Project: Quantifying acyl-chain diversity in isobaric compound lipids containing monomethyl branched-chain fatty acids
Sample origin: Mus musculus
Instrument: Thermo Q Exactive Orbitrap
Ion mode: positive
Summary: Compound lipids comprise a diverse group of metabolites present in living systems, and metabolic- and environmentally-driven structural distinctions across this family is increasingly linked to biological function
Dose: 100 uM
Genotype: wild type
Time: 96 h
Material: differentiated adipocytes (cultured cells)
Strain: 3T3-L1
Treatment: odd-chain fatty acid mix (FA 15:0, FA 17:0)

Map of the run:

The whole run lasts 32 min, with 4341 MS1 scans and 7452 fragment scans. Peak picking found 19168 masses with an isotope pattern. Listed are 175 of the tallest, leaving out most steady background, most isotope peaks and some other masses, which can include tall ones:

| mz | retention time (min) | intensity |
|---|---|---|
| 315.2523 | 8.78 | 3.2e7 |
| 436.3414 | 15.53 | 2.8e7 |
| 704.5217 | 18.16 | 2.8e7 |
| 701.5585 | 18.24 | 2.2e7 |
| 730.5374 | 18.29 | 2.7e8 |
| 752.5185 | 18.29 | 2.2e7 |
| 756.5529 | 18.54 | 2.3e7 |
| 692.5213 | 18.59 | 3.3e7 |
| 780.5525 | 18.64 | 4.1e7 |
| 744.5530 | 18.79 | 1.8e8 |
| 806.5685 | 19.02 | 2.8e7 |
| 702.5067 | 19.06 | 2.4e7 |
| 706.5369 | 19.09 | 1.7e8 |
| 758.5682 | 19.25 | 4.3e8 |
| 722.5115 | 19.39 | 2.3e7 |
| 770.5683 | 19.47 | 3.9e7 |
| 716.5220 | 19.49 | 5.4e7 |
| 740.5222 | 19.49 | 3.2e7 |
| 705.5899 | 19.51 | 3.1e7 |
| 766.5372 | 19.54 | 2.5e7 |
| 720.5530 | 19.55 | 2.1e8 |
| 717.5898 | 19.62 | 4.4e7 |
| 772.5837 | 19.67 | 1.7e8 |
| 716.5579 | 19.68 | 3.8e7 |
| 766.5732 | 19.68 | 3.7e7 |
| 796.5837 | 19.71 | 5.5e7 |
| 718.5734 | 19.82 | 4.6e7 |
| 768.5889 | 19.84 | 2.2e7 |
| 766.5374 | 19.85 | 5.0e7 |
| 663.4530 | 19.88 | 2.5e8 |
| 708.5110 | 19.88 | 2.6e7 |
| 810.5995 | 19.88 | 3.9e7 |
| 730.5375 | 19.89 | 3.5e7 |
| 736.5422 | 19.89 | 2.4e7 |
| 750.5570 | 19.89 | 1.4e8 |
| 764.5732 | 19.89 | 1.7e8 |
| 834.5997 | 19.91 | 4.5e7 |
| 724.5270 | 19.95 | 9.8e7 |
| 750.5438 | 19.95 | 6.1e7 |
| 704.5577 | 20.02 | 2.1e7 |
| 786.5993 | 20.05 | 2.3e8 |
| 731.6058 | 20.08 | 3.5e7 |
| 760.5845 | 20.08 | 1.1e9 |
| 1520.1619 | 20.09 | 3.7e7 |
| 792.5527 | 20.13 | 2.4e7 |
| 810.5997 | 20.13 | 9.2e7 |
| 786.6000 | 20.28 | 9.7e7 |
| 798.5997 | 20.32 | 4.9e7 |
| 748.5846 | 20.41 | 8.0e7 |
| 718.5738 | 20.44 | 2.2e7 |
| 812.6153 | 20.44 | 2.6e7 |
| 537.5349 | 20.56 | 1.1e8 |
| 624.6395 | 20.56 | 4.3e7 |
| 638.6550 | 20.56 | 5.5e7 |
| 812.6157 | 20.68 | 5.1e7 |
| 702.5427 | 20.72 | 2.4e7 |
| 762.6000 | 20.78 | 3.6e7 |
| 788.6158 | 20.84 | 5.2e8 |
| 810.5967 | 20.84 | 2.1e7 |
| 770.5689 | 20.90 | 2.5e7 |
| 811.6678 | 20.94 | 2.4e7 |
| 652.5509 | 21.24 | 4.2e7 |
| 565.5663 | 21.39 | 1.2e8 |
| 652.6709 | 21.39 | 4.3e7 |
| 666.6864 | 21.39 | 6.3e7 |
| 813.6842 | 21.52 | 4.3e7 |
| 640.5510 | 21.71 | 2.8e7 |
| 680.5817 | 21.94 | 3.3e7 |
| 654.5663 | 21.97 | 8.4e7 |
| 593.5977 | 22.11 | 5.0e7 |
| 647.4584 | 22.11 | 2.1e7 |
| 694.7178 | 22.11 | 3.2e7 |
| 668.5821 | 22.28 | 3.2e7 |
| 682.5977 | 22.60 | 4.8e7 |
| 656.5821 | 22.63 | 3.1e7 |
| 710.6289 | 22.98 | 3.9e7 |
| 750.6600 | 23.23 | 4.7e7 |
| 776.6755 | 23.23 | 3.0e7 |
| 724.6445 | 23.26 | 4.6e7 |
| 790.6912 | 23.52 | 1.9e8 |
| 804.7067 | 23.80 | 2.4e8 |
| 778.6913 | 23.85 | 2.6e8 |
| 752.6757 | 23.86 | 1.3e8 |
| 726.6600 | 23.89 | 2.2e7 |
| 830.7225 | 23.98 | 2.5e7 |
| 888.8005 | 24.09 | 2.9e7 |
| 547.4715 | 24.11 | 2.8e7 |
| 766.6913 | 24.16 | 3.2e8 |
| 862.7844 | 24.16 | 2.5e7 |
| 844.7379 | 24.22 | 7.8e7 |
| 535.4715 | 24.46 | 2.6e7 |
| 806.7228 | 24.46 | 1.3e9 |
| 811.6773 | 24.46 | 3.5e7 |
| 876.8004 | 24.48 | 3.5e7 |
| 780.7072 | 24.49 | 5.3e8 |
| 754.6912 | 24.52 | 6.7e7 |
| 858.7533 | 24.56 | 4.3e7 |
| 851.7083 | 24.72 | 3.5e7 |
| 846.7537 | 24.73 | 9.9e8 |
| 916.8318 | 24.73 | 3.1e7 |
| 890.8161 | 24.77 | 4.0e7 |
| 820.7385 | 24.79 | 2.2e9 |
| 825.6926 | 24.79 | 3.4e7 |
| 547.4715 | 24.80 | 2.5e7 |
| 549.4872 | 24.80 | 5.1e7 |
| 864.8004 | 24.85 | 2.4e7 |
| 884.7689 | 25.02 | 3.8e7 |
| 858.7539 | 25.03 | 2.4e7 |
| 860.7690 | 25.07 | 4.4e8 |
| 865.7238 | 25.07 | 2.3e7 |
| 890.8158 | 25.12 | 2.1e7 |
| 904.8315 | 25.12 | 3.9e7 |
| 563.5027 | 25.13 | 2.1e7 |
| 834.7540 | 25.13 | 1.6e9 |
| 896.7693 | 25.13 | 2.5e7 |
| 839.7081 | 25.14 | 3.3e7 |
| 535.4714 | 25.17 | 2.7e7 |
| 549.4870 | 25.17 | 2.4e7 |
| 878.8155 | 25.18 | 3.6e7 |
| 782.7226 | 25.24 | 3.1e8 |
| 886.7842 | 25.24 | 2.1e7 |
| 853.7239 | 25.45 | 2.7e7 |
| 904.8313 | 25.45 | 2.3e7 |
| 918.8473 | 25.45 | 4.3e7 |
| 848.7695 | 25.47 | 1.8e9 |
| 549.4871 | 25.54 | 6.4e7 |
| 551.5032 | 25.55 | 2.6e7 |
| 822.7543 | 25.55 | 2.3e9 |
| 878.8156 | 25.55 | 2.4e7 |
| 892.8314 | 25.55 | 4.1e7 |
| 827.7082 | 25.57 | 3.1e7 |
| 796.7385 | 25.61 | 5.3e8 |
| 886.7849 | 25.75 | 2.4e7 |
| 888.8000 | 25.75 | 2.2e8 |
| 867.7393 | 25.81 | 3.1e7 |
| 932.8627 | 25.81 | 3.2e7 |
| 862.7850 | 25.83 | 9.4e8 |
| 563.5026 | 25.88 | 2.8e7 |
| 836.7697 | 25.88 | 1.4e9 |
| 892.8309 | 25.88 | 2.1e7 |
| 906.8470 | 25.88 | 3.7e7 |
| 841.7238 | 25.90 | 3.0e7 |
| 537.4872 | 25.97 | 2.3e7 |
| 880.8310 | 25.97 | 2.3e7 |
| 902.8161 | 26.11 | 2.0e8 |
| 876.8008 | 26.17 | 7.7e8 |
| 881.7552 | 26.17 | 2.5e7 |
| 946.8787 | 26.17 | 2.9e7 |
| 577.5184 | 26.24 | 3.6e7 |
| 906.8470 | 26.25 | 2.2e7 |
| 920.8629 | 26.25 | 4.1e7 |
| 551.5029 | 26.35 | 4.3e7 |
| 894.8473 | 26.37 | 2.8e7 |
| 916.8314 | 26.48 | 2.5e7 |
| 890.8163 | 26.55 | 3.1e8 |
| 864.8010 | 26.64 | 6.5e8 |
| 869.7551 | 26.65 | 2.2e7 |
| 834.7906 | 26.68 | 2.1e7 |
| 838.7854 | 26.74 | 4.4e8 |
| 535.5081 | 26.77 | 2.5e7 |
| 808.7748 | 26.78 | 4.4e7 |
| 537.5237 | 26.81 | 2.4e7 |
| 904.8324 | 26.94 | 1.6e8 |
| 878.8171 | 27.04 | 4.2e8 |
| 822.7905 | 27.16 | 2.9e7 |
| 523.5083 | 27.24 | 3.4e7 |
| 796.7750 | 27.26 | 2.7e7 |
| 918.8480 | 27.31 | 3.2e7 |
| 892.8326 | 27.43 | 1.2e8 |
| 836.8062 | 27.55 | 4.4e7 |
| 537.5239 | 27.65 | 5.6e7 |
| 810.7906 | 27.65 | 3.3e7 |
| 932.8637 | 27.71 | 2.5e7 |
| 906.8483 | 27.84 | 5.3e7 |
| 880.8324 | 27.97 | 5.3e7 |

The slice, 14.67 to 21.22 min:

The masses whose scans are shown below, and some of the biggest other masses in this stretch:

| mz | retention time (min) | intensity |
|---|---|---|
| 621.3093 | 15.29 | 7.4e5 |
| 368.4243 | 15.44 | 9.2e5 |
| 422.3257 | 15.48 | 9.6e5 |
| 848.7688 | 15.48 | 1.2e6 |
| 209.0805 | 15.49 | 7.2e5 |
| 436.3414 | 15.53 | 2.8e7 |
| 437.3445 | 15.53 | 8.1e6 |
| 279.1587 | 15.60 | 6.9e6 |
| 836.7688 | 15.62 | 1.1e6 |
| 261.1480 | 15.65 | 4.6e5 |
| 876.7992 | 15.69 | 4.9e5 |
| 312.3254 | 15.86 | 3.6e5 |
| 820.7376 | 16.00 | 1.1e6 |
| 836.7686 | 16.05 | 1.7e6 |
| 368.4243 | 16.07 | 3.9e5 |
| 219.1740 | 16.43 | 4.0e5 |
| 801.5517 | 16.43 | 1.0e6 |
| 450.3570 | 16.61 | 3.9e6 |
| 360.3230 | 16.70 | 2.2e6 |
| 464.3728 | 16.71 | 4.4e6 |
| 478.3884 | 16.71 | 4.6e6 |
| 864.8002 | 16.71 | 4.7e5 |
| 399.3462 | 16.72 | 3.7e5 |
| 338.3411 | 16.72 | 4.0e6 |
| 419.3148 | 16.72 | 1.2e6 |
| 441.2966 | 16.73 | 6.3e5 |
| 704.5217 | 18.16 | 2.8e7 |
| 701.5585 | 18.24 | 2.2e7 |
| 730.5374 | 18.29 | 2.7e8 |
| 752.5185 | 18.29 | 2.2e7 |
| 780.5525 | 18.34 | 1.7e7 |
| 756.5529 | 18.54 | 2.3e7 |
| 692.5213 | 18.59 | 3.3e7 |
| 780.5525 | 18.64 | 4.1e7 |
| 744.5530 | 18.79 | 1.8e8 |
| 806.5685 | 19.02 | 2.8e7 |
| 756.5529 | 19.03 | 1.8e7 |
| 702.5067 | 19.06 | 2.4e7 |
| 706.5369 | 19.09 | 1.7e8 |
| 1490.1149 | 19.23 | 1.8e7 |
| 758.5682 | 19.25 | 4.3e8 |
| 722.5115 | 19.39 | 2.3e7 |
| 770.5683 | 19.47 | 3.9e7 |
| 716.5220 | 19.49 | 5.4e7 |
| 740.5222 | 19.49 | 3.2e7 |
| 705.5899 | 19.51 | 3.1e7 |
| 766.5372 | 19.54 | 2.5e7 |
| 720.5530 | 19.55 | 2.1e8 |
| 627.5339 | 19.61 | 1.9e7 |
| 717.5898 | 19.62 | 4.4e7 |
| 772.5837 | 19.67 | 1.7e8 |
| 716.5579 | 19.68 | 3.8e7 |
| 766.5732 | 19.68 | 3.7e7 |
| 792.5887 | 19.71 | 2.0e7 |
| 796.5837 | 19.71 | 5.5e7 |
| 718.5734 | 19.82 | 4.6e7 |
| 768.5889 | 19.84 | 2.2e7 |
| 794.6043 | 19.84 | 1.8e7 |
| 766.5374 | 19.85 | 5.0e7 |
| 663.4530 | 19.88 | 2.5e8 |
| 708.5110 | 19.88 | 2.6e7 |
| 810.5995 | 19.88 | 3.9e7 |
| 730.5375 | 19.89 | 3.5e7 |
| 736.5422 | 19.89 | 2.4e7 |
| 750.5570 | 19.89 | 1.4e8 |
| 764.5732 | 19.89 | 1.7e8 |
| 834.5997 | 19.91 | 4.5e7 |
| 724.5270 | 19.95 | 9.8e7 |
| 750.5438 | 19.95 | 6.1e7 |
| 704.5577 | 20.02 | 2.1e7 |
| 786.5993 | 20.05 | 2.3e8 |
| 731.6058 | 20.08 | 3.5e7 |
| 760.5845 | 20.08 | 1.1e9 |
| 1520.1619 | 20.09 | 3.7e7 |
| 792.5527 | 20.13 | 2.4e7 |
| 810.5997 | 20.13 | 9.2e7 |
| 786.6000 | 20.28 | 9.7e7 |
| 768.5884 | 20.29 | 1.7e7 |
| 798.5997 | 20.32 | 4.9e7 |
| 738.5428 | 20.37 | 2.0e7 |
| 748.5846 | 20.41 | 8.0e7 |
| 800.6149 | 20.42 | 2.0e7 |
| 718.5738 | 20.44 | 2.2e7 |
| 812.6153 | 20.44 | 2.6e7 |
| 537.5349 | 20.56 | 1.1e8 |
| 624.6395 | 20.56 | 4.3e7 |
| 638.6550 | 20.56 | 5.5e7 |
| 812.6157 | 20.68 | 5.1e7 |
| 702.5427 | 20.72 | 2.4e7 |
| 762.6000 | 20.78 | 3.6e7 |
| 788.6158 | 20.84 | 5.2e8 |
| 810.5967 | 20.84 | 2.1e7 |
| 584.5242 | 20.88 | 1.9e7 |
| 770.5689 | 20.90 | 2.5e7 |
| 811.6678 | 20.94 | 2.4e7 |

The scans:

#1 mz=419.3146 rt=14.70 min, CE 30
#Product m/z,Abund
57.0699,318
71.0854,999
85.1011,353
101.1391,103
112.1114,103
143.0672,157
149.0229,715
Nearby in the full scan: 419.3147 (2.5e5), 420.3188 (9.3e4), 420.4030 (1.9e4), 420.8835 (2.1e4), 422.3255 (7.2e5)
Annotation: Ion C26H43O4+, likely [M+H]+ of C26H42O4; structure open. Likely class: Benzene and substituted derivatives.
Assigned peaks:
  m/z 149.0229 C8H5O3+
  m/z 85.1011 C6H13+
  m/z 71.0854 C5H11+
  m/z 57.0699 C4H9+

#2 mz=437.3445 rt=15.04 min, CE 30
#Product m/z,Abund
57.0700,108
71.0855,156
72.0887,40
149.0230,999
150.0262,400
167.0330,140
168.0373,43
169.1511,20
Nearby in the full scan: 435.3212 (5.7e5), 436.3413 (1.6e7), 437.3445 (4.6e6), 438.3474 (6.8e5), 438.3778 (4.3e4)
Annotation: Ion C26H46NO4+, likely [M+NH4]+ of C26H42O4; structure open. The selected precursor is its M+1 isotope peak.

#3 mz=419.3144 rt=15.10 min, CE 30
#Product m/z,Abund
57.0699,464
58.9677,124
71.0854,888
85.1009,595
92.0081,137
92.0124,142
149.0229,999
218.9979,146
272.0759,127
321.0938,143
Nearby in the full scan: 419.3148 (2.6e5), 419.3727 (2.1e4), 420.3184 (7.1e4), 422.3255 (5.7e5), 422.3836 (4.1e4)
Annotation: Ion C26H43O4+, likely [M+H]+ of C26H42O4; structure open. Likely class: Benzene and substituted derivatives.
Assigned peaks:
  m/z 149.0229 C8H5O3+
  m/z 85.1009 C6H13+
  m/z 71.0854 C5H11+
  m/z 57.0699 C4H9+

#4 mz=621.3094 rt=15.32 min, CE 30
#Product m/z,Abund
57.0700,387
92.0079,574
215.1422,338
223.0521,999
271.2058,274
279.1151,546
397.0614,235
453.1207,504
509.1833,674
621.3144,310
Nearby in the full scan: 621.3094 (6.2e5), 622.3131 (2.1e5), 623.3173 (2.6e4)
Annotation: [M+H]+ of C33H50O7P2; a weak lead is CC(C)(C)c1ccc(OP2OCC3(CO2)COP(=O)(Oc2ccc(C(C)(C)C)cc2C(C)(C)C)OC3)c(C(C)(C)C)c1 or something close to it.
Assigned peaks:
  m/z 621.3144 precursor
  m/z 509.1833 C25H35O7P2+
  m/z 453.1207 C21H27O7P2+
  m/z 271.2058 C19H27O+
  m/z 223.0521 C11H12O3P+
  m/z 215.1422 C15H19O+
  m/z 57.0700 C4H9+

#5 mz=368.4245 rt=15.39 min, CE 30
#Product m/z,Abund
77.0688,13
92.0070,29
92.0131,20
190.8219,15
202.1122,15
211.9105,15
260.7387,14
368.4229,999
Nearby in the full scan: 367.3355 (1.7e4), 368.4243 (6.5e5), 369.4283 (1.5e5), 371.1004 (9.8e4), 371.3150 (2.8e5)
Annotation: Ion formula probably C25H54N+.

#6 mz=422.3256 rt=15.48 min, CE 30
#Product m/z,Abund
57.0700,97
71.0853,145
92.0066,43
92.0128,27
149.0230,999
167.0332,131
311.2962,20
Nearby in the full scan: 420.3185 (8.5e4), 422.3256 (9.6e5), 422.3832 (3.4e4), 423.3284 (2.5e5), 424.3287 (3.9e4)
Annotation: Ion C25H44NO4+, likely [M+NH4]+ of C25H40O4; structure open.
Assigned peaks:
  m/z 167.0332 C8H7O4+
  m/z 149.0230 C8H5O3+
  m/z 71.0853 C5H11+
  m/z 57.0700 C4H9+

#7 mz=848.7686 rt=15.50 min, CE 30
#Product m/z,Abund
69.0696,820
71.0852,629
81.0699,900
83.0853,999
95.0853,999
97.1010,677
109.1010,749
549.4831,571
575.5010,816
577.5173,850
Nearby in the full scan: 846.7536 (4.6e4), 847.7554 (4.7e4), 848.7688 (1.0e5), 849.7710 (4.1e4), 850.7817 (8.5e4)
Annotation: Ion formula C53H102NO6+; adduct and structure open. Likely class: Glycerolipids.
Assigned peaks:
  m/z 577.5173 C37H69O4+
  m/z 575.5010 C37H67O4+
  m/z 109.1010 C8H13+
  m/z 97.1010 C7H13+
  m/z 95.0853 C7H11+
  m/z 83.0853 C6H11+
  m/z 81.0699 C6H9+
  m/z 71.0852 C5H11+
  m/z 69.0696 C5H9+

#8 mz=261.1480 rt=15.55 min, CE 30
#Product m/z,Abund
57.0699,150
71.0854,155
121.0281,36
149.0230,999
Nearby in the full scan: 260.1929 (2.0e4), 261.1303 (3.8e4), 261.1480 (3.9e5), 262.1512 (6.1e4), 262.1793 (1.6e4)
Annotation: Ion formula C16H21O3+; adduct and structure open. Likely class: Benzene and substituted derivatives.
Assigned peaks:
  m/z 149.0230 C8H5O3+
  m/z 71.0854 C5H11+
  m/z 57.0699 C4H9+

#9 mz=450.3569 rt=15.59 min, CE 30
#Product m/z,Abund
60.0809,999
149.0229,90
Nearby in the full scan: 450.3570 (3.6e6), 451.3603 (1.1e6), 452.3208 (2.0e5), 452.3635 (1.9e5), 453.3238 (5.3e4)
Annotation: Ion formula C27H48NO4+; adduct and structure open.
Assigned peaks:
  m/z 149.0229 C8H5O3+
  m/z 60.0809 C3H10N+

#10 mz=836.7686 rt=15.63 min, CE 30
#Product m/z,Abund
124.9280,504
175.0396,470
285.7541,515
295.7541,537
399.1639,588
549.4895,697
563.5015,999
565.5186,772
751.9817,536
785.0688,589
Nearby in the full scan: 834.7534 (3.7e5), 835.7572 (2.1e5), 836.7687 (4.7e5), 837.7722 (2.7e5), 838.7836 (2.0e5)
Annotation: Lipid: TG 49:1 (C52H98O6, [M+NH4]+).
Assigned peaks:
  m/z 565.5186 C36H69O4+
  m/z 563.5015 C36H67O4+

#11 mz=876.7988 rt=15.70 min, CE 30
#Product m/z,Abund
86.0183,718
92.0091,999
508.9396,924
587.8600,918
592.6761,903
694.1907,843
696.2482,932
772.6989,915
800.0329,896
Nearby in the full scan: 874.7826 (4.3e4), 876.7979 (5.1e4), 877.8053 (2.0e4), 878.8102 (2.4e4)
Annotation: Ion formula probably C55H106NO6+. A better scan would help confirm this. Much of the strong signal is not assigned to this ion.

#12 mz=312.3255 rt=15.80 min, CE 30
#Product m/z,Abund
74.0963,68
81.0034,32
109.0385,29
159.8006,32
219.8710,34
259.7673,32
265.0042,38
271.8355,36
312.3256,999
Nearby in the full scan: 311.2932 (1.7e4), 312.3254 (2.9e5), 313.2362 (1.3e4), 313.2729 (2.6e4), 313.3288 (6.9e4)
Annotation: Ion formula probably C20H42NO+.

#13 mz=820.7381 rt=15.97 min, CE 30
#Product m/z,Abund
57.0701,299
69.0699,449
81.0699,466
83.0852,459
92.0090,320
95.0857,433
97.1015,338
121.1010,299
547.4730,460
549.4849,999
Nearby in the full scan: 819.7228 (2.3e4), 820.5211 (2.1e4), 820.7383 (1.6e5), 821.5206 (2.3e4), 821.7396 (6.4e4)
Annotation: Ion formula C51H98NO6+; adduct and structure open.
Assigned peaks:
  m/z 549.4849 C35H65O4+
  m/z 121.1010 C9H13+
  m/z 97.1015 C7H13+
  m/z 95.0857 C7H11+
  m/z 83.0852 C6H11+
  m/z 81.0699 C6H9+
  m/z 69.0699 C5H9+
  m/z 57.0701 C4H9+

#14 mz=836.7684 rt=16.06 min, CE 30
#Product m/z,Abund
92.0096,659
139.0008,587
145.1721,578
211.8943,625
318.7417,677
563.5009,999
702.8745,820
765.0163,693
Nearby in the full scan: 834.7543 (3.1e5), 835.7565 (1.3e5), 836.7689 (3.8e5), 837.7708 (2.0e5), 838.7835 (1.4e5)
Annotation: Ion C52H102NO6+, likely [M+NH4]+ of C52H98O6; structure open. Much of the strong signal is not assigned to this ion.

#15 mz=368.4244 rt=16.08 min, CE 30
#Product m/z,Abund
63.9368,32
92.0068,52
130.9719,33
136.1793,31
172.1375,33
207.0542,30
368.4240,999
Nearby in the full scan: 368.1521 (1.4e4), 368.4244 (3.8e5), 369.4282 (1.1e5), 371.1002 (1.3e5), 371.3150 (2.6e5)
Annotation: Ion formula probably C25H54N+. A better scan would help confirm this.

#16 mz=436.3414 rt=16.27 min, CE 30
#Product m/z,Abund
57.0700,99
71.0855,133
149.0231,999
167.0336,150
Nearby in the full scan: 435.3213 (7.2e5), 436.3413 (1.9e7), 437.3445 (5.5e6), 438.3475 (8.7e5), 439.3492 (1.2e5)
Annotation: Ion C26H46NO4+, likely [M+NH4]+ of C26H42O4; structure open. Likely class: Benzene and substituted derivatives.
Possible structures for C26H42O4 [M+NH4]+ (probability):
  Dinonyl phthalate, CCCCCCCCCOC(=O)c1ccccc1C(=O)OCCCCCCCCC: 11%
  Octyl decyl phthalate, CCCCCCCCCCOC(=O)c1ccccc1C(=O)OCCCCCCCC: 5%
  1-O-heptyl 2-O-undecyl benzene-1,2-dicarboxylate, CCCCCCCCCCCOC(=O)c1ccccc1C(=O)OCCCCCCC: 4%
  bis(2-ethylheptyl) benzene-1,2-dicarboxylate, CCCCCC(CC)COC(=O)c1ccccc1C(=O)OCC(CC)CCCCC: 3%
  something else: 77%
Assigned peaks:
  m/z 167.0336 C8H7O4+
  m/z 149.0231 C8H5O3+
  m/z 71.0855 C5H11+
  m/z 57.0700 C4H9+

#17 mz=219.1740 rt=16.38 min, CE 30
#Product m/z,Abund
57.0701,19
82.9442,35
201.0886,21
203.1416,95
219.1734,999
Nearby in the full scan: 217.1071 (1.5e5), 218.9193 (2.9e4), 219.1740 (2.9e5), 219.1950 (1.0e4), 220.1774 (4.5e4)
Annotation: Ion formula C15H23O+; adduct and structure open.
Assigned peaks:
  m/z 219.1734 precursor
  m/z 203.1416 C14H19O+
  m/z 57.0701 C4H9+

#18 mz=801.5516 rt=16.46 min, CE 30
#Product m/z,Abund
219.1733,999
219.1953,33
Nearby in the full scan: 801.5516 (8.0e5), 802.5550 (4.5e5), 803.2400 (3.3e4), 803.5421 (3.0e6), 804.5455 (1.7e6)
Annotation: [M+NH4]+ of C48H69N3O6, probably Irganox 3114, CC(C)(C)c1cc(Cn2c(=O)n(Cc3cc(C(C)(C)C)c(O)c(C(C)(C)C)c3)c(=O)n(Cc3cc(C(C)(C)C)c(O)c(C(C)(C)C)c3)c2=O)cc(C(C)(C)C)c1O.
Possible structures for C48H69N3O6 [M+NH4]+ (probability):
  Irganox 3114, CC(C)(C)c1cc(Cn2c(=O)n(Cc3cc(C(C)(C)C)c(O)c(C(C)(C)C)c3)c(=O)n(Cc3cc(C(C)(C)C)c(O)c(C(C)(C)C)c3)c2=O)cc(C(C)(C)C)c1O: 77%
  something else: 23%
Assigned peaks:
  m/z 219.1733 C15H23O+ from *Cc1cc(C(C)(C)C)c(O)c(C(C)(C)C)c1

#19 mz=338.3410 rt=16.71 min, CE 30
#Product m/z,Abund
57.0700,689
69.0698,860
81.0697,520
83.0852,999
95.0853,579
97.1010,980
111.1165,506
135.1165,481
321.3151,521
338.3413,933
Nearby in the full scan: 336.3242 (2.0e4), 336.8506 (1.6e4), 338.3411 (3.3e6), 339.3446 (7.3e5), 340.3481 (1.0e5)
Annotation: Ion C22H44NO+, likely [M+H]+ of C22H43NO; structure open.
Assigned peaks:
  m/z 338.3413 precursor
  m/z 321.3151 C22H41O+
  m/z 135.1165 C10H15+
  m/z 111.1165 C8H15+
  m/z 97.1010 C7H13+
  m/z 95.0853 C7H11+
  m/z 83.0852 C6H11+
  m/z 81.0697 C6H9+
  m/z 69.0698 C5H9+
  m/z 57.0700 C4H9+

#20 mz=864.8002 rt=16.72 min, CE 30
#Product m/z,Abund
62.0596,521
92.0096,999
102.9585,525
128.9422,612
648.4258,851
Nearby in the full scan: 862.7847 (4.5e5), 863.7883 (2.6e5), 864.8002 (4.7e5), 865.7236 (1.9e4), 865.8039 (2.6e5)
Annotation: Ion formula probably C54H106NO6+. Much of the strong signal is not assigned to this ion.

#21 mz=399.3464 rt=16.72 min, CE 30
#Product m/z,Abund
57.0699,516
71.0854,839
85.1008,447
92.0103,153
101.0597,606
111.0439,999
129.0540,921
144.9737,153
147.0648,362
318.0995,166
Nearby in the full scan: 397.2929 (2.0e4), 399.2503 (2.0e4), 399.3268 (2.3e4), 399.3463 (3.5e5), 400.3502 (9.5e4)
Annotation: Ion C24H47O4+, likely [M+H]+ of C24H46O4; structure open. Likely class: Fatty Acyls.
Possible structures for C24H46O4 [M+H]+ (probability):
  bis(7-methyloctyl) hexanedioate, CC(C)CCCCCCOC(=O)CCCCC(=O)OCCCCCCC(C)C: 16%
  dinonyl hexanedioate, CCCCCCCCCOC(=O)CCCCC(=O)OCCCCCCCCC: 3%
  something else: 81%
Assigned peaks:
  m/z 147.0648 C6H11O4+
  m/z 129.0540 C6H9O3+
  m/z 111.0439 C6H7O2+
  m/z 101.0597 C5H9O2+
  m/z 85.1008 C6H13+
  m/z 71.0854 C5H11+
  m/z 57.0699 C4H9+

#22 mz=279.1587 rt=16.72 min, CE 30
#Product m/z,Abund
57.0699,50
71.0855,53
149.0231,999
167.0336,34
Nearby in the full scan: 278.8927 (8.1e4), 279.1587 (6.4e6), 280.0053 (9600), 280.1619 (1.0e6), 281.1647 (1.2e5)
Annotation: [M+H]+ of C16H22O4; best candidate, uncertain: MEHP, CCCCC(CC)COC(=O)c1ccccc1C(=O)O. Likely class: Benzene and substituted derivatives.
Possible structures for C16H22O4 [M+H]+ (probability):
  MEHP, CCCCC(CC)COC(=O)c1ccccc1C(=O)O: 66%
  Octyl hydrogen phthalate, CCCCCCCCOC(=O)c1ccccc1C(=O)O: 4%
  something else: 30%
Assigned peaks:
  m/z 149.0231 C8H5O3+
  m/z 71.0855 C5H11+
  m/z 57.0699 C4H9+

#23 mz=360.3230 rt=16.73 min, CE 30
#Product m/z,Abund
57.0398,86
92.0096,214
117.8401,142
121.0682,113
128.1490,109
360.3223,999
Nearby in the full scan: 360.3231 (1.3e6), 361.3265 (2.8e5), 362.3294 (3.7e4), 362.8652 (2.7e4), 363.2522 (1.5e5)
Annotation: Appears at about the same time as scan 19, and together they fit one molecule, C22H43NO, as [M+H]+ there and [M+Na]+ here. The ion is then C22H43NNaO+.

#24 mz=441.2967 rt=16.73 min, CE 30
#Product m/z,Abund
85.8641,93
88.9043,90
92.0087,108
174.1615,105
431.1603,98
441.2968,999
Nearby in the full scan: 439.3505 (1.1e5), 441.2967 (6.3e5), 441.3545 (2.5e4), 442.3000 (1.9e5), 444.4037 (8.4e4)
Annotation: This mass peaks at the same time as that of scan 1, and the two masses fit one molecule, C26H42O4, as [M+H]+ there and [M+Na]+ here. The ion is then C26H42NaO4+.

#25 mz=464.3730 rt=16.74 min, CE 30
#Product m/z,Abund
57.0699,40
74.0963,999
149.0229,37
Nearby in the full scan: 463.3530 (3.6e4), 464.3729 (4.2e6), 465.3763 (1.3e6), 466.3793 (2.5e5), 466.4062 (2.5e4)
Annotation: Ion formula probably C28H50NO4+.
Assigned peaks:
  m/z 74.0963 C4H12N+

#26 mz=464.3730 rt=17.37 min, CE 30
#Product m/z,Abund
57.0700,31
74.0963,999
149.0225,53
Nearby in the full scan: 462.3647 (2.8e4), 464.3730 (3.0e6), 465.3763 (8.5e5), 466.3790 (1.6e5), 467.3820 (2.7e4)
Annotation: Ion formula probably C28H50NO4+.
Assigned peaks:
  m/z 149.0225 C8H5O3+
  m/z 74.0963 C4H12N+

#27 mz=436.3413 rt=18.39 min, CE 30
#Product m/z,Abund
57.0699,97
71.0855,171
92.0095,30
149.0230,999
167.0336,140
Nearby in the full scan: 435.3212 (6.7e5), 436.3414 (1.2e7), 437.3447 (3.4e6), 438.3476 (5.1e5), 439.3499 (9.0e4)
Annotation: Ion C26H46NO4+, likely [M+NH4]+ of C26H42O4; structure open. Likely class: Benzene and substituted derivatives.
Possible structures for C26H42O4 [M+NH4]+ (probability):
  Dinonyl phthalate, CCCCCCCCCOC(=O)c1ccccc1C(=O)OCCCCCCCCC: 11%
  Octyl decyl phthalate, CCCCCCCCCCOC(=O)c1ccccc1C(=O)OCCCCCCCC: 5%
  1-O-heptyl 2-O-undecyl benzene-1,2-dicarboxylate, CCCCCCCCCCCOC(=O)c1ccccc1C(=O)OCCCCCCC: 4%
  bis(2-ethylheptyl) benzene-1,2-dicarboxylate, CCCCCC(CC)COC(=O)c1ccccc1C(=O)OCC(CC)CCCCC: 3%
  something else: 77%
Assigned peaks:
  m/z 167.0336 C8H7O4+
  m/z 149.0230 C8H5O3+
  m/z 71.0855 C5H11+
  m/z 57.0699 C4H9+

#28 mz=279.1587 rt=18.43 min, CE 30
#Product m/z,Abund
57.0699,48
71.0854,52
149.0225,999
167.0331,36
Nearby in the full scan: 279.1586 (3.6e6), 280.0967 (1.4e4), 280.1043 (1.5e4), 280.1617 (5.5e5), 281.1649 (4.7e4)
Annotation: [M+H]+ of C16H22O4; best candidate, uncertain: MEHP, CCCCC(CC)COC(=O)c1ccccc1C(=O)O.
Possible structures for C16H22O4 [M+H]+ (probability):
  MEHP, CCCCC(CC)COC(=O)c1ccccc1C(=O)O: 66%
  Octyl hydrogen phthalate, CCCCCCCCOC(=O)c1ccccc1C(=O)O: 4%
  something else: 30%
Assigned peaks:
  m/z 149.0225 C8H5O3+
  m/z 71.0854 C5H11+
  m/z 57.0699 C4H9+

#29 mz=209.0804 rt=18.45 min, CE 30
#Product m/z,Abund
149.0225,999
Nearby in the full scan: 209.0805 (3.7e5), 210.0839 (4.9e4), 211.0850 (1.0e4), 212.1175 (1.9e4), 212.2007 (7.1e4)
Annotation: Ion C11H13O4+, likely [M+H]+ of C11H12O4; structure open.
Possible structures for C11H12O4 [M+H]+ (probability):
  2-propoxycarbonylbenzoic acid, CCCOC(=O)c1ccccc1C(=O)O: 48%
  propyl 5-formyl-2-hydroxybenzoate, CCCOC(=O)c1cc(C=O)ccc1O: 3%
  something else: 49%
Assigned peaks:
  m/z 149.0225 C8H5O3+

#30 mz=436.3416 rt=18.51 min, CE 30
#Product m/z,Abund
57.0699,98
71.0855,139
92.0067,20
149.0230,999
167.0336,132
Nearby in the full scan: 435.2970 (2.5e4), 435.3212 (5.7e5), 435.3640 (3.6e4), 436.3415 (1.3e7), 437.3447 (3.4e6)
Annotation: Ion C26H46NO4+, likely [M+NH4]+ of C26H42O4; structure open.
Possible structures for C26H42O4 [M+NH4]+ (probability):
  Dinonyl phthalate, CCCCCCCCCOC(=O)c1ccccc1C(=O)OCCCCCCCCC: 11%
  Octyl decyl phthalate, CCCCCCCCCCOC(=O)c1ccccc1C(=O)OCCCCCCCC: 5%
  1-O-heptyl 2-O-undecyl benzene-1,2-dicarboxylate, CCCCCCCCCCCOC(=O)c1ccccc1C(=O)OCCCCCCC: 4%
  bis(2-ethylheptyl) benzene-1,2-dicarboxylate, CCCCCC(CC)COC(=O)c1ccccc1C(=O)OCC(CC)CCCCC: 3%
  something else: 77%
Assigned peaks:
  m/z 167.0336 C8H7O4+
  m/z 149.0230 C8H5O3+
  m/z 71.0855 C5H11+
  m/z 57.0699 C4H9+

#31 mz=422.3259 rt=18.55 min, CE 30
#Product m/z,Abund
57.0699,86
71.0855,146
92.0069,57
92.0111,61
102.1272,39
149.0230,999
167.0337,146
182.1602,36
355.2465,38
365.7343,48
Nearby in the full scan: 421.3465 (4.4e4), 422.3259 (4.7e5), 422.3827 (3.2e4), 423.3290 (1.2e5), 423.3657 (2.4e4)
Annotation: Ion C25H44NO4+, likely [M+NH4]+ of C25H40O4; structure open. Likely class: Benzene and substituted derivatives.
Assigned peaks:
  m/z 167.0337 C8H7O4+
  m/z 149.0230 C8H5O3+
  m/z 71.0855 C5H11+
  m/z 57.0699 C4H9+

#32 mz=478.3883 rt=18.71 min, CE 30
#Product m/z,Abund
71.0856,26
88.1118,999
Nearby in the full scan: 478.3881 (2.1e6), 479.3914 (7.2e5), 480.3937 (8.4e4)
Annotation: Ion formula C29H52NO4+; adduct and structure open.
Assigned peaks:
  m/z 88.1118 C5H14N+

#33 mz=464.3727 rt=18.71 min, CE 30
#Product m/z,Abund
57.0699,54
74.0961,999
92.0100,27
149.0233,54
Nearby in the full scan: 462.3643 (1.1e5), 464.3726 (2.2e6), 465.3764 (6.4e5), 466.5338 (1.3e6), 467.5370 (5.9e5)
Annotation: Ion formula probably C28H50NO4+.
Assigned peaks:
  m/z 149.0233 C8H5O3+
  m/z 74.0961 C4H12N+
  m/z 57.0699 C4H9+

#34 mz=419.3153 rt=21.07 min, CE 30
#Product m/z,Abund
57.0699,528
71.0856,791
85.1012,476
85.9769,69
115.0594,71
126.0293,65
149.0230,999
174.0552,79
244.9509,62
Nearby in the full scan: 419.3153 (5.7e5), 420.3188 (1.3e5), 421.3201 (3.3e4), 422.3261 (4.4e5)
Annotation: Ion formula C26H43O4+; adduct and structure open.
Assigned peaks:
  m/z 149.0230 C8H5O3+
  m/z 85.1012 C6H13+
  m/z 71.0856 C5H11+
  m/z 57.0699 C4H9+

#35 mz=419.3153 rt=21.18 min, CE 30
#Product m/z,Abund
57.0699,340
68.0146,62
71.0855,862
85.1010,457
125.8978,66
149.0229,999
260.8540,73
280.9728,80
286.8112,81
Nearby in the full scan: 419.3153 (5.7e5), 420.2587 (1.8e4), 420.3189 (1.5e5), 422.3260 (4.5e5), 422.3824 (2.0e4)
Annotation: Ion C26H43O4+, likely [M+H]+ of C26H42O4; structure open.
Assigned peaks:
  m/z 149.0229 C8H5O3+
  m/z 85.1010 C6H13+
  m/z 71.0855 C5H11+
  m/z 57.0699 C4H9+

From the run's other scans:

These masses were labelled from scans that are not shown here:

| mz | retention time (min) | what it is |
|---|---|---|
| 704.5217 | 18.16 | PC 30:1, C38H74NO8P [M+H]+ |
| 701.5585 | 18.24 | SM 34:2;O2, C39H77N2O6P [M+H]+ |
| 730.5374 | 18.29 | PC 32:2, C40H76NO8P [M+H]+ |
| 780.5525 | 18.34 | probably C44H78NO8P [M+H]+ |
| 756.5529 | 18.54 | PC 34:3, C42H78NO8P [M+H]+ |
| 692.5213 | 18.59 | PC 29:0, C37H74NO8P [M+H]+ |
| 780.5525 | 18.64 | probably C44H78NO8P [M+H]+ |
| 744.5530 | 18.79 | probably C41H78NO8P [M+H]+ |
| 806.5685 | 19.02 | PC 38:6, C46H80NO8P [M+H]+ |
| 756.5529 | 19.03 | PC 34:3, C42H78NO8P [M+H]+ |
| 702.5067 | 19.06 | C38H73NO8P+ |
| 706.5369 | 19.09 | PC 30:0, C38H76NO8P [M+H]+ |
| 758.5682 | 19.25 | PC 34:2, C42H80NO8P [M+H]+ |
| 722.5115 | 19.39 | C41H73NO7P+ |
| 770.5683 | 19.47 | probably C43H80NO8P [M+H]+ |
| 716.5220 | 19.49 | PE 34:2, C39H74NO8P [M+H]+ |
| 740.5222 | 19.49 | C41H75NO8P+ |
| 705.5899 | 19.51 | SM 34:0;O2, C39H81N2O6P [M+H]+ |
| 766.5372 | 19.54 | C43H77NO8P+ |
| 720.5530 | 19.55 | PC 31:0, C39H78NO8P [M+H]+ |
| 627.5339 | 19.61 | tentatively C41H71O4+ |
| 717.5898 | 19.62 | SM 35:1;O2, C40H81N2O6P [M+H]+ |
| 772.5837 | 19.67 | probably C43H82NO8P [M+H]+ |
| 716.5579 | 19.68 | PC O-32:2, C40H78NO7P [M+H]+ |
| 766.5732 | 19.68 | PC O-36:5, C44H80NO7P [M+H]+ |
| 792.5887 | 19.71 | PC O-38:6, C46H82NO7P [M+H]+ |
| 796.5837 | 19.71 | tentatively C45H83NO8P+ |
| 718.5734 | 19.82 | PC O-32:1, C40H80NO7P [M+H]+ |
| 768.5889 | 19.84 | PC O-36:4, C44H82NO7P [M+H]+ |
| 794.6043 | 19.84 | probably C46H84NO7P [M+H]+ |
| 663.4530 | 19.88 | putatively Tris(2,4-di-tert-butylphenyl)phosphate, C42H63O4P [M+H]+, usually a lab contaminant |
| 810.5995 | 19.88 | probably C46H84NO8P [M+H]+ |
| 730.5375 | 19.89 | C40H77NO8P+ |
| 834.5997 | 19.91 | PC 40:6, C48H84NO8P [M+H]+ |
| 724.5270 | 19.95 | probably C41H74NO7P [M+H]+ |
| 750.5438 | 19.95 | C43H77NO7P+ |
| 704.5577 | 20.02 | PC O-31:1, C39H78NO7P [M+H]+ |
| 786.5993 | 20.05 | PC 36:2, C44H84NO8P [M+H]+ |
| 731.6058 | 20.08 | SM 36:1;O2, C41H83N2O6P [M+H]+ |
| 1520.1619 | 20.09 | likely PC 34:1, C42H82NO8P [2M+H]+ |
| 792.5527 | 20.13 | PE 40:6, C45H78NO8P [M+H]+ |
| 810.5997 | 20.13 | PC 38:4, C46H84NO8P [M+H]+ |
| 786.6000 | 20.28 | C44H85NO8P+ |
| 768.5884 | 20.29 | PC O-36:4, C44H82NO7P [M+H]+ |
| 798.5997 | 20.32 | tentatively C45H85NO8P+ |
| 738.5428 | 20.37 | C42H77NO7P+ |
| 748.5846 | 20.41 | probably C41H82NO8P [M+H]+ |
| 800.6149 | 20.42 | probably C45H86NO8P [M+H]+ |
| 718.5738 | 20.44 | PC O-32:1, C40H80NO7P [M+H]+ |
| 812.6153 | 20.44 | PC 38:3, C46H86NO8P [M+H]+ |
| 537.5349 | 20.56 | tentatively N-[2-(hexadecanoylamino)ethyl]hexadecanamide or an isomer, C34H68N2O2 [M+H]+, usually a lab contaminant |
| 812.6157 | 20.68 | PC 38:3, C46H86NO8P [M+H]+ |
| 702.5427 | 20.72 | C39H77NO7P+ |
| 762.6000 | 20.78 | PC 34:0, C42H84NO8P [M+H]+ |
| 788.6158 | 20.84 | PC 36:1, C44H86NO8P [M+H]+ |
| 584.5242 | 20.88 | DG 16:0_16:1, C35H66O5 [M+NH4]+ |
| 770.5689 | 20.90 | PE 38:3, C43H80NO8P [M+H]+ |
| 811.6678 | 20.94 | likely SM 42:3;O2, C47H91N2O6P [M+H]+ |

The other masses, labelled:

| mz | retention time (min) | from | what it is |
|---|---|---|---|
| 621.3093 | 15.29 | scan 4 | tentatively CC(C)(C)c1ccc(OP2OCC3(CO2)COP(=O)(Oc2ccc(C(C)(C)C)cc2C(C)(C)C)OC3)c(C(C)(C)C)c1 or an isomer, C33H50O7P2 [M+H]+, usually a lab contaminant |
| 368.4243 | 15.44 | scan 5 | tentatively C25H54N+ |
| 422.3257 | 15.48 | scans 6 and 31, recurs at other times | probably C25H40O4 [M+NH4]+ (perhaps background, or a peak's tail) |
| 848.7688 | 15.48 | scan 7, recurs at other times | C53H102NO6+ (perhaps background, or a peak's tail) |
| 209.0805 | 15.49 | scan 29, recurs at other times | probably C11H12O4 [M+H]+ (perhaps background, or a peak's tail) |
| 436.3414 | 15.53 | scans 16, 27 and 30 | probably C26H42O4 [M+NH4]+ |
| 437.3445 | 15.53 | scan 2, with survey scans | probably an isotope peak of 436.3414 |
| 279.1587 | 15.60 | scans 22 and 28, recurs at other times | tentatively MEHP, C16H22O4 [M+H]+, usually a lab contaminant (perhaps background, or a peak's tail) |
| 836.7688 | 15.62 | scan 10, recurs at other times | TG 49:1, C52H98O6 [M+NH4]+ (perhaps background, or a peak's tail) |
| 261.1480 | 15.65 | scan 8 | C16H21O3+ |
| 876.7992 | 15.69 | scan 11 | tentatively C55H106NO6+ (the spectrum may be mixed) |
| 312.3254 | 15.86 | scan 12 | tentatively C20H42NO+ |
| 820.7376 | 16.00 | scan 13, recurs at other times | C51H98NO6+ (perhaps background, or a peak's tail) |
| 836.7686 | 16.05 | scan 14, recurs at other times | probably C52H98O6 [M+NH4]+ (the spectrum may be mixed) (perhaps background, or a peak's tail) |
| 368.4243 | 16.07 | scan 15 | tentatively C25H54N+ |
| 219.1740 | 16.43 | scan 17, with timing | C15H23O+, probably an in-source fragment of the molecule that gives 801.5517 (likely Irganox 3114), usually a lab contaminant |
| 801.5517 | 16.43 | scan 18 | likely Irganox 3114, C48H69N3O6 [M+NH4]+, usually a lab contaminant |
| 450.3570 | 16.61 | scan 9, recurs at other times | C27H48NO4+ (perhaps background, or a peak's tail) |
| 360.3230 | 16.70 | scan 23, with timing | probably [M+Na]+ of the molecule that gives 338.3411 (C22H43NO) |
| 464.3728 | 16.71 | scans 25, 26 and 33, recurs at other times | tentatively C28H50NO4+ (perhaps background, or a peak's tail) |
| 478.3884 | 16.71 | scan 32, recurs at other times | C29H52NO4+ (perhaps background, or a peak's tail) |
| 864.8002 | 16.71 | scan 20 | tentatively C54H106NO6+ (the spectrum may be mixed) |
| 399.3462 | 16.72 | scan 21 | probably C24H46O4 [M+H]+ |
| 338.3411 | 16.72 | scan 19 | probably C22H43NO [M+H]+ |
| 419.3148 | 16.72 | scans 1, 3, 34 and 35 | probably C26H42O4 [M+H]+ |
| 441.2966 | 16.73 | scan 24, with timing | probably [M+Na]+ of the molecule that gives 419.3148 (C26H42O4) |
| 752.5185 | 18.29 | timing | probably [M+Na]+ of the molecule that gives 730.5374 (PC 32:2) |
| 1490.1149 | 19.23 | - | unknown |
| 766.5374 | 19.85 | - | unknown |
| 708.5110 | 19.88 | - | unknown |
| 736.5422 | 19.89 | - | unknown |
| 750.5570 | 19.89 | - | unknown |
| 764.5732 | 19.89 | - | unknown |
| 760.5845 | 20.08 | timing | probably [M+H]+ of the molecule that gives 1520.1619 (likely PC 34:1) |
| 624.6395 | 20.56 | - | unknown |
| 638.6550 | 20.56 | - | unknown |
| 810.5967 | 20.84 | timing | probably [M+Na]+ of the molecule that gives 788.6158 (PC 36:1) |

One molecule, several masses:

- At 16.43 min, 2 masses probably come from one molecule, likely Irganox 3114 (C48H69N3O6), usually a lab contaminant: 801.5517 [M+NH4]+ and 219.1740 fragment.
- At 16.72 min, 2 masses probably come from one molecule, C22H43NO: 338.3411 [M+H]+ and 360.3230 [M+Na]+.
- At 16.72 min, 2 masses probably come from one molecule, C26H42O4: 419.3148 [M+H]+ and 441.2966 [M+Na]+.
- At 18.29 min, 2 masses probably come from one molecule, PC 32:2 (C40H76NO8P): 730.5374 [M+H]+ and 752.5185 [M+Na]+.
- At 20.09 min, 2 masses probably come from one molecule, likely PC 34:1 (C42H82NO8P): 1520.1619 [2M+H]+ and 760.5845 [M+H]+.
- At 20.84 min, 2 masses probably come from one molecule, PC 36:1 (C44H86NO8P): 788.6158 [M+H]+ and 810.5967 [M+Na]+.